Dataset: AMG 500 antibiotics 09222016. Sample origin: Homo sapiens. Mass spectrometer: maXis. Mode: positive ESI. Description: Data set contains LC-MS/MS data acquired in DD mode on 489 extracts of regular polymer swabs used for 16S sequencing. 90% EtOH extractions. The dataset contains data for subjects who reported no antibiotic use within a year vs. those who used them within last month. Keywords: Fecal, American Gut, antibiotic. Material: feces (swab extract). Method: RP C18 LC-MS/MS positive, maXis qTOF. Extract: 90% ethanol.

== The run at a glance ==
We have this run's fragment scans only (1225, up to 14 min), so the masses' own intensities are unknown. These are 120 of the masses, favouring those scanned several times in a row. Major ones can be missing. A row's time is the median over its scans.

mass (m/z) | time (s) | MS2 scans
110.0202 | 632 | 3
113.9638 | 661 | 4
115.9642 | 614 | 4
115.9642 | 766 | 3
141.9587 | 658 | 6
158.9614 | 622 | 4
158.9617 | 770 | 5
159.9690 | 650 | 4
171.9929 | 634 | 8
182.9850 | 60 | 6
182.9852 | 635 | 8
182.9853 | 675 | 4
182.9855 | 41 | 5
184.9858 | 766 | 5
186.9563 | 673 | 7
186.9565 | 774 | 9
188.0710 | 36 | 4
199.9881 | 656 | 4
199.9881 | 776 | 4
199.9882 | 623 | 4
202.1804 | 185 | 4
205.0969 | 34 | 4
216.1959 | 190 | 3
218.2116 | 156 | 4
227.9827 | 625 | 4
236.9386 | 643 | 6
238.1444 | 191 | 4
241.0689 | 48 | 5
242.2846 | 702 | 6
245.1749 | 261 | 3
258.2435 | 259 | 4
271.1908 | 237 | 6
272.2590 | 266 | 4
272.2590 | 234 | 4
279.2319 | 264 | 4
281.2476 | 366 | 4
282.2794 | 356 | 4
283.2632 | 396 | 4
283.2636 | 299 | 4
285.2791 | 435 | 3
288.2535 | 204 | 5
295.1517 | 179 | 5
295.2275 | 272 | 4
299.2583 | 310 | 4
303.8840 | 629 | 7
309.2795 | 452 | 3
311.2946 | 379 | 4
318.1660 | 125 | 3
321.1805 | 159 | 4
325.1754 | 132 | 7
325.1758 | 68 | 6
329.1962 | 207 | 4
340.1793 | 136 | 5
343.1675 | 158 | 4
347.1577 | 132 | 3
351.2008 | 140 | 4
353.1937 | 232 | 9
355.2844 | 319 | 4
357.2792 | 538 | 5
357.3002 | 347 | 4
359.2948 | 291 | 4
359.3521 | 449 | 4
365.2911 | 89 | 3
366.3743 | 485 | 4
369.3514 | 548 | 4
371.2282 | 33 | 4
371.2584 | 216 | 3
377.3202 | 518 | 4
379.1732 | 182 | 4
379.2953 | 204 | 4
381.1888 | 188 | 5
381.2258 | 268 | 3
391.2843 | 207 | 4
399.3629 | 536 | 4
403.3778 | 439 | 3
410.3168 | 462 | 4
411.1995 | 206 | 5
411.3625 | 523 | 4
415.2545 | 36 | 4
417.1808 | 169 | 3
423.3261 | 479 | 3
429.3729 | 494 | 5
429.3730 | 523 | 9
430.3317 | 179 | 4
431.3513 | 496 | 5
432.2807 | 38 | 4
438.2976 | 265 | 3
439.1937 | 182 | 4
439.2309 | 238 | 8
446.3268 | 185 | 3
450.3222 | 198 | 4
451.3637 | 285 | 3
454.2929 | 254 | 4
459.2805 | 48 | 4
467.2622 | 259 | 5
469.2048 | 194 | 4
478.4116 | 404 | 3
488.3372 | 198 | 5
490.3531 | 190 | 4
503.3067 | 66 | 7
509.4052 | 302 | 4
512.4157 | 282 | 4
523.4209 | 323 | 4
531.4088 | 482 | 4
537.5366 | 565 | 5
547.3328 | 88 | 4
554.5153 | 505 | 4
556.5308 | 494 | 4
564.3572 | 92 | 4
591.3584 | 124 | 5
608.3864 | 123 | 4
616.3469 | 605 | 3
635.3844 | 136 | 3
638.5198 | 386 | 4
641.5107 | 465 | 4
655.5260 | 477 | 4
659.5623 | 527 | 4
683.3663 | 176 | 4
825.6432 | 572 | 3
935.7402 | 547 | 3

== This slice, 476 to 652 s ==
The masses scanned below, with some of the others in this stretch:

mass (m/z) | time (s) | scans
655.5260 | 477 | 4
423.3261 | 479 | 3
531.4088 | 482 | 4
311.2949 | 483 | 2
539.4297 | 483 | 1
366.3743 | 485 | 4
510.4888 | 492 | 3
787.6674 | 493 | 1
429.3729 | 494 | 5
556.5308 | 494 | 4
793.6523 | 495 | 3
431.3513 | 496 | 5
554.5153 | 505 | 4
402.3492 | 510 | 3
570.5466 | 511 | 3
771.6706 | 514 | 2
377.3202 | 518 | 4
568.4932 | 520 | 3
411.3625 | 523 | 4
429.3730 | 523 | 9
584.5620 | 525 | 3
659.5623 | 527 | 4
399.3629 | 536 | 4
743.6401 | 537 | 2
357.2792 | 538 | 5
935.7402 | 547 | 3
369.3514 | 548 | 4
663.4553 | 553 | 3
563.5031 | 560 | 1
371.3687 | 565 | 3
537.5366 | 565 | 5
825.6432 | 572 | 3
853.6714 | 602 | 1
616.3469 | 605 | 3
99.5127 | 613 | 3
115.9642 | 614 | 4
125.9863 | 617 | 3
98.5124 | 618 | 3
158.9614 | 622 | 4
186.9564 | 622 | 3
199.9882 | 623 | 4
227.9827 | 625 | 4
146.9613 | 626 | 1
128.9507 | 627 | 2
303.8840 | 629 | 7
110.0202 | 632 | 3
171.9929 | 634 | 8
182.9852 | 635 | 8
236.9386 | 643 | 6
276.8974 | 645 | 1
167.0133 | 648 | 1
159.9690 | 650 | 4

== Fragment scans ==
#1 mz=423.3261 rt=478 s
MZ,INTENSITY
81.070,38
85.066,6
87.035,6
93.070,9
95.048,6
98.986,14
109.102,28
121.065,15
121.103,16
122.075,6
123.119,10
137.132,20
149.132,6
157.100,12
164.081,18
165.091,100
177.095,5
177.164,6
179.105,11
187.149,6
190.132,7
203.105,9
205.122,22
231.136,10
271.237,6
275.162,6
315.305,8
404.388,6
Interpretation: Best ion formula, uncertain: C29H43O2+. Class: Prenol lipids.
Assigned peaks: 81.070 C6H9+ | 93.070 C7H9+ | 109.102 C8H13+ | 121.065 C8H9O+ | 137.132 C10H17+ | 149.132 C11H17+ | 165.091 C10H13O2+ | 177.164 C13H21+ | 187.149 C14H19+ | 205.122 C13H17O2+ | 315.305 C23H39+

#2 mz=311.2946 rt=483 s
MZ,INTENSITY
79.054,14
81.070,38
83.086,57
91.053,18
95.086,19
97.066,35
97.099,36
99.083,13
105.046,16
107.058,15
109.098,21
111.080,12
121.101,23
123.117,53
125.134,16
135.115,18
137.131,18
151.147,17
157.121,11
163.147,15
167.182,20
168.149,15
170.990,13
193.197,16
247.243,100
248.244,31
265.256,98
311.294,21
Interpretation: Best ion formula, uncertain: C20H39O2+. A better scan would help confirm this.

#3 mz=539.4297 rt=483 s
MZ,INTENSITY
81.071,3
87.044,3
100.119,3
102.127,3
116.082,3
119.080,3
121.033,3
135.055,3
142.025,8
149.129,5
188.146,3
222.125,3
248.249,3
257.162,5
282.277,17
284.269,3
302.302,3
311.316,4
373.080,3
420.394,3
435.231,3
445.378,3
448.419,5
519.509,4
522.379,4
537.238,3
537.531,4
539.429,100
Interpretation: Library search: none. No confident formula. By mass alone: 102.127 C6H16N+, 87.044 C4H7O2+, 81.071 C6H9+.

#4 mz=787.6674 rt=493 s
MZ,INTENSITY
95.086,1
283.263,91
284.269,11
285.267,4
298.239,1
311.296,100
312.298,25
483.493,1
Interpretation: [M+H]+ of C46H90O9; a weak lead is CCCCCCCCCCCCCCCCCC(=O)OCCOCCOCCOCCOCCOCCOC(=O)CCCCCCCCCCCCCCC or something close to it.
Assigned peaks: 283.263 C18H35O2+ | 311.296 C20H39O2+

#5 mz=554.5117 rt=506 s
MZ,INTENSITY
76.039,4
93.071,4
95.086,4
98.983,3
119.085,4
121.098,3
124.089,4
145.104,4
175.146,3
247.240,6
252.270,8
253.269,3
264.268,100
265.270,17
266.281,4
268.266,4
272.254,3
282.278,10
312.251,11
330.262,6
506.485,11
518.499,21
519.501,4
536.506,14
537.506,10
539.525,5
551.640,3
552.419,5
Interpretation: C34H68NO4+; most likely C34H67NO4 as [M+H]+. No structure assigned.
Assigned peaks: 76.039 C2H6NO2+ | 247.240 C18H31+ | 252.270 C17H34N+ | 264.268 C18H34N+ | 282.278 C18H36NO+ | 330.262 C18H36NO4+ | 536.506 C34H66NO3+

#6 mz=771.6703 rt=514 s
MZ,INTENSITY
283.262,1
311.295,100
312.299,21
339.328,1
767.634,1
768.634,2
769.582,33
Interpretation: [M+H]+ of C46H90O8; a weak lead is CCCCCCCCCCCCCCCCCC(=O)OCCOCCOCCOCCOCCOC(=O)CCCCCCCCCCCCCCCCC or something close to it.
Assigned peaks: 311.295 C20H39O2+

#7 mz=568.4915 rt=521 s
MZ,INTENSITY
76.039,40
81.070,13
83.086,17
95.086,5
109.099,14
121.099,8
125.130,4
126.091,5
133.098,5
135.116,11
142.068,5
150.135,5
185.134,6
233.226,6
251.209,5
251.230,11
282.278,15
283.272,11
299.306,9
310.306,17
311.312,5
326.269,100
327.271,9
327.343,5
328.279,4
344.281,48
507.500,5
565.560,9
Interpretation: Best ion formula, uncertain: C34H66NO5+.
Assigned peaks: 76.039 C2H6NO2+ | 81.070 C6H9+ | 83.086 C6H11+ | 95.086 C7H11+ | 126.091 C7H12NO+ | 233.226 C17H29+ | 282.278 C18H36NO+ | 326.269 C19H36NO3+ | 344.281 C19H38NO4+

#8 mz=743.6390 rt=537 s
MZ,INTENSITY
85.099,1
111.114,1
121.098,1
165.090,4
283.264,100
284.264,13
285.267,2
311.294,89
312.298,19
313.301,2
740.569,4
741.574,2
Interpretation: Best ion formula, uncertain: C44H87O8+.
Chance of each structure for C44H86O8 [M+H]+: CCCCCCCCCCCCCCCCCC(=O)OCCOCCOCCOCCOCCOC(=O)CCCCCCCCCCCCCCC, p=0.45 | none of these, p=0.55
Assigned peaks: 283.264 C18H35O2+ | 311.294 C20H39O2+

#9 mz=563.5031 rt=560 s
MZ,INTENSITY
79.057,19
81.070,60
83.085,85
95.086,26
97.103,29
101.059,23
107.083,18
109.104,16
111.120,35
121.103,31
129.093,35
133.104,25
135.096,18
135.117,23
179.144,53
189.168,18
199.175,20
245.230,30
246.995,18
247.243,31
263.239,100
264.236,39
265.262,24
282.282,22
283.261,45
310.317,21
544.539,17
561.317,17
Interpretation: Best ion formula, uncertain: C36H67O4+. Some main peaks are unassigned, so the spectrum may be mixed.

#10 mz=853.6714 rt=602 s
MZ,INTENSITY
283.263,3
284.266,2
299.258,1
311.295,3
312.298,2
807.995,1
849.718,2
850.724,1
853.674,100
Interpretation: Best ion formula, uncertain: C48H94NaO10+. Another ion of the same compound would help confirm this.

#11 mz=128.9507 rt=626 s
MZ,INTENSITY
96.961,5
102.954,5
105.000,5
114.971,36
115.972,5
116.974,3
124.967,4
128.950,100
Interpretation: Reads as inorganic or metal-containing ion.

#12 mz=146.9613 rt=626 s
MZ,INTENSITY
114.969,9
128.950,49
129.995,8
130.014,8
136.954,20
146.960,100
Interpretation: Reads as inorganic or metal-containing ion.

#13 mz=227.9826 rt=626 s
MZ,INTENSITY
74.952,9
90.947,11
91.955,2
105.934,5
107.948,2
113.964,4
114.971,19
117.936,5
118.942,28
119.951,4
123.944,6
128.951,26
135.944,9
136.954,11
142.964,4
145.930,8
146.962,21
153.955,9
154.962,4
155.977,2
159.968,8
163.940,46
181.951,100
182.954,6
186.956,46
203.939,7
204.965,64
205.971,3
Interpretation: Reads as inorganic or metal-containing ion.

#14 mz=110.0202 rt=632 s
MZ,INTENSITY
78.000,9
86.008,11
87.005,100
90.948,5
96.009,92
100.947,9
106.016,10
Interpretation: Reads as inorganic or metal-containing ion.

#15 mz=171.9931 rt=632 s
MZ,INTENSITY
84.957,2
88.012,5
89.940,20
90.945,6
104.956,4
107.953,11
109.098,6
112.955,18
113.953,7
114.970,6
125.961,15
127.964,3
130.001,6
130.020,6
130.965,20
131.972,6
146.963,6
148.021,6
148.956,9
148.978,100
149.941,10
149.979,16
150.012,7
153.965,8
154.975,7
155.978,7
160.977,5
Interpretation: Reads as inorganic or metal-containing ion. A better scan would help confirm this.

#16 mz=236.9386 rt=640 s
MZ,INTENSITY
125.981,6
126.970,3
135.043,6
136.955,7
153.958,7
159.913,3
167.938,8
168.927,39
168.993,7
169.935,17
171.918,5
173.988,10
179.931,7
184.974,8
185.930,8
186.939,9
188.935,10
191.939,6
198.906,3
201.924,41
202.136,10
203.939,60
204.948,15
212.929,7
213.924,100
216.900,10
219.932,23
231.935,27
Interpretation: Reads as inorganic or metal-containing ion.

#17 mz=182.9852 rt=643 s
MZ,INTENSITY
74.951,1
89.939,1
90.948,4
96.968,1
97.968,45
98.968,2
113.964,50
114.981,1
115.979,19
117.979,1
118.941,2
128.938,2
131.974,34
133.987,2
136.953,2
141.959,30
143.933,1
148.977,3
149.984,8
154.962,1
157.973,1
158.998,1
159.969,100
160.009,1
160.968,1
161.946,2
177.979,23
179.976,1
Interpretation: Reads as inorganic or metal-containing ion.

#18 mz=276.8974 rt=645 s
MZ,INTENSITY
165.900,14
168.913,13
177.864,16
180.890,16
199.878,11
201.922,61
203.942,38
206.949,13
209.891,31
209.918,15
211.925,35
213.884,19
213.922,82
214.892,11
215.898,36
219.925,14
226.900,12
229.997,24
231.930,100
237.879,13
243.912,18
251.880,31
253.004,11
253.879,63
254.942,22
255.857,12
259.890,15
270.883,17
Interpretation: Reads as inorganic or metal-containing ion. A better scan would help confirm this.

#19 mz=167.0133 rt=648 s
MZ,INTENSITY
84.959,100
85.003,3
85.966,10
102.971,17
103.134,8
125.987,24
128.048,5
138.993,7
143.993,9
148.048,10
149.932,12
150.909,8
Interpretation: Probably not a sample metabolite as such: calcium adduct ion, CaC5H7N2O2+. A better scan would help confirm this.

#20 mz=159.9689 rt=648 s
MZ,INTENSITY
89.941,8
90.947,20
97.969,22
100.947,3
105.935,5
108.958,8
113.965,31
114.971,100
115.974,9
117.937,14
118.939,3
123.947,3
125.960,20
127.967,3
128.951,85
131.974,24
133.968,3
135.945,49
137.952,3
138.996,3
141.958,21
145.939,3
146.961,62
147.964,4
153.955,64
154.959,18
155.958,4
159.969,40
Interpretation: Reads as inorganic or metal-containing ion.

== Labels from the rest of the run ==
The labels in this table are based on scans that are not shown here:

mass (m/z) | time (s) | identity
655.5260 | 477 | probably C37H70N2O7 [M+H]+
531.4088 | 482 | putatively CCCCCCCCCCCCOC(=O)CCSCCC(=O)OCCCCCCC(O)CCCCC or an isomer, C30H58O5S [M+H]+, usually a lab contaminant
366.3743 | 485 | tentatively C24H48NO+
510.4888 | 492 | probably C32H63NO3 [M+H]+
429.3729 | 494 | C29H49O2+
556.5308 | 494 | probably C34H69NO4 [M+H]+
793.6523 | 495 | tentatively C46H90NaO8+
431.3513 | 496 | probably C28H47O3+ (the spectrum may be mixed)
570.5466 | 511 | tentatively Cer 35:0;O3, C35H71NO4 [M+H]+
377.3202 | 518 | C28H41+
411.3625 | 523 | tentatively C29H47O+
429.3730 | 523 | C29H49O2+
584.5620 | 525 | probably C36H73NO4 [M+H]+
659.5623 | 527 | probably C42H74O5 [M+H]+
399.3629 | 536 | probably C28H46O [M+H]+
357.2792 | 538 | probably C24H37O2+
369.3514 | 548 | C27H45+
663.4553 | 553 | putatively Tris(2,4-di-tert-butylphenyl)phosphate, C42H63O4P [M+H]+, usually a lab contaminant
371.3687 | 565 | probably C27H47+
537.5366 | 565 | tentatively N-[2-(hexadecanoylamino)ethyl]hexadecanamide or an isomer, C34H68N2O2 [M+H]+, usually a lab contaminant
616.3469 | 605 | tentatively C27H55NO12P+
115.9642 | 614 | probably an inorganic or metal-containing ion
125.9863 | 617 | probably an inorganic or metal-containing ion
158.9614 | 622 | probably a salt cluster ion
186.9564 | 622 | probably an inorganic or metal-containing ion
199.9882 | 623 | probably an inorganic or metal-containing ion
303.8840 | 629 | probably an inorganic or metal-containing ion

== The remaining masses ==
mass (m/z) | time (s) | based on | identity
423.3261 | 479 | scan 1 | tentatively C29H43O2+
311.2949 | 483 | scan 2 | tentatively C20H39O2+
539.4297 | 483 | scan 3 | unknown
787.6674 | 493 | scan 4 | tentatively CCCCCCCCCCCCCCCCCC(=O)OCCOCCOCCOCCOCCOCCOC(=O)CCCCCCCCCCCCCCC or an isomer, C46H90O9 [M+H]+, usually a lab contaminant
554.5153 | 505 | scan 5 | probably C34H67NO4 [M+H]+
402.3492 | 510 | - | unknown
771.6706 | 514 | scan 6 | tentatively CCCCCCCCCCCCCCCCCC(=O)OCCOCCOCCOCCOCCOC(=O)CCCCCCCCCCCCCCCCC or an isomer, C46H90O8 [M+H]+, usually a lab contaminant
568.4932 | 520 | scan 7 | tentatively C34H66NO5+
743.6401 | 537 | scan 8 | tentatively C44H87O8+
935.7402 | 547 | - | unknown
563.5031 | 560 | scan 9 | tentatively C36H67O4+ (the spectrum may be mixed)
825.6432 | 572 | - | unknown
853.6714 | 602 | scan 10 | tentatively C48H94NaO10+
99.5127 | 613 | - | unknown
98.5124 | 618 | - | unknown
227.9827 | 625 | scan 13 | probably an inorganic or metal-containing ion
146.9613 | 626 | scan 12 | probably an inorganic or metal-containing ion
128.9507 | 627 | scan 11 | probably an inorganic or metal-containing ion
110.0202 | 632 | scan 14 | probably an inorganic or metal-containing ion
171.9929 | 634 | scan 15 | probably an inorganic or metal-containing ion
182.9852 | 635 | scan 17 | probably an inorganic or metal-containing ion
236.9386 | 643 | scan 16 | probably an inorganic or metal-containing ion
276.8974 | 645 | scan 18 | probably an inorganic or metal-containing ion
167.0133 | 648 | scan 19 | probably a calcium adduct ion
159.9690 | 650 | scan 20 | probably an inorganic or metal-containing ion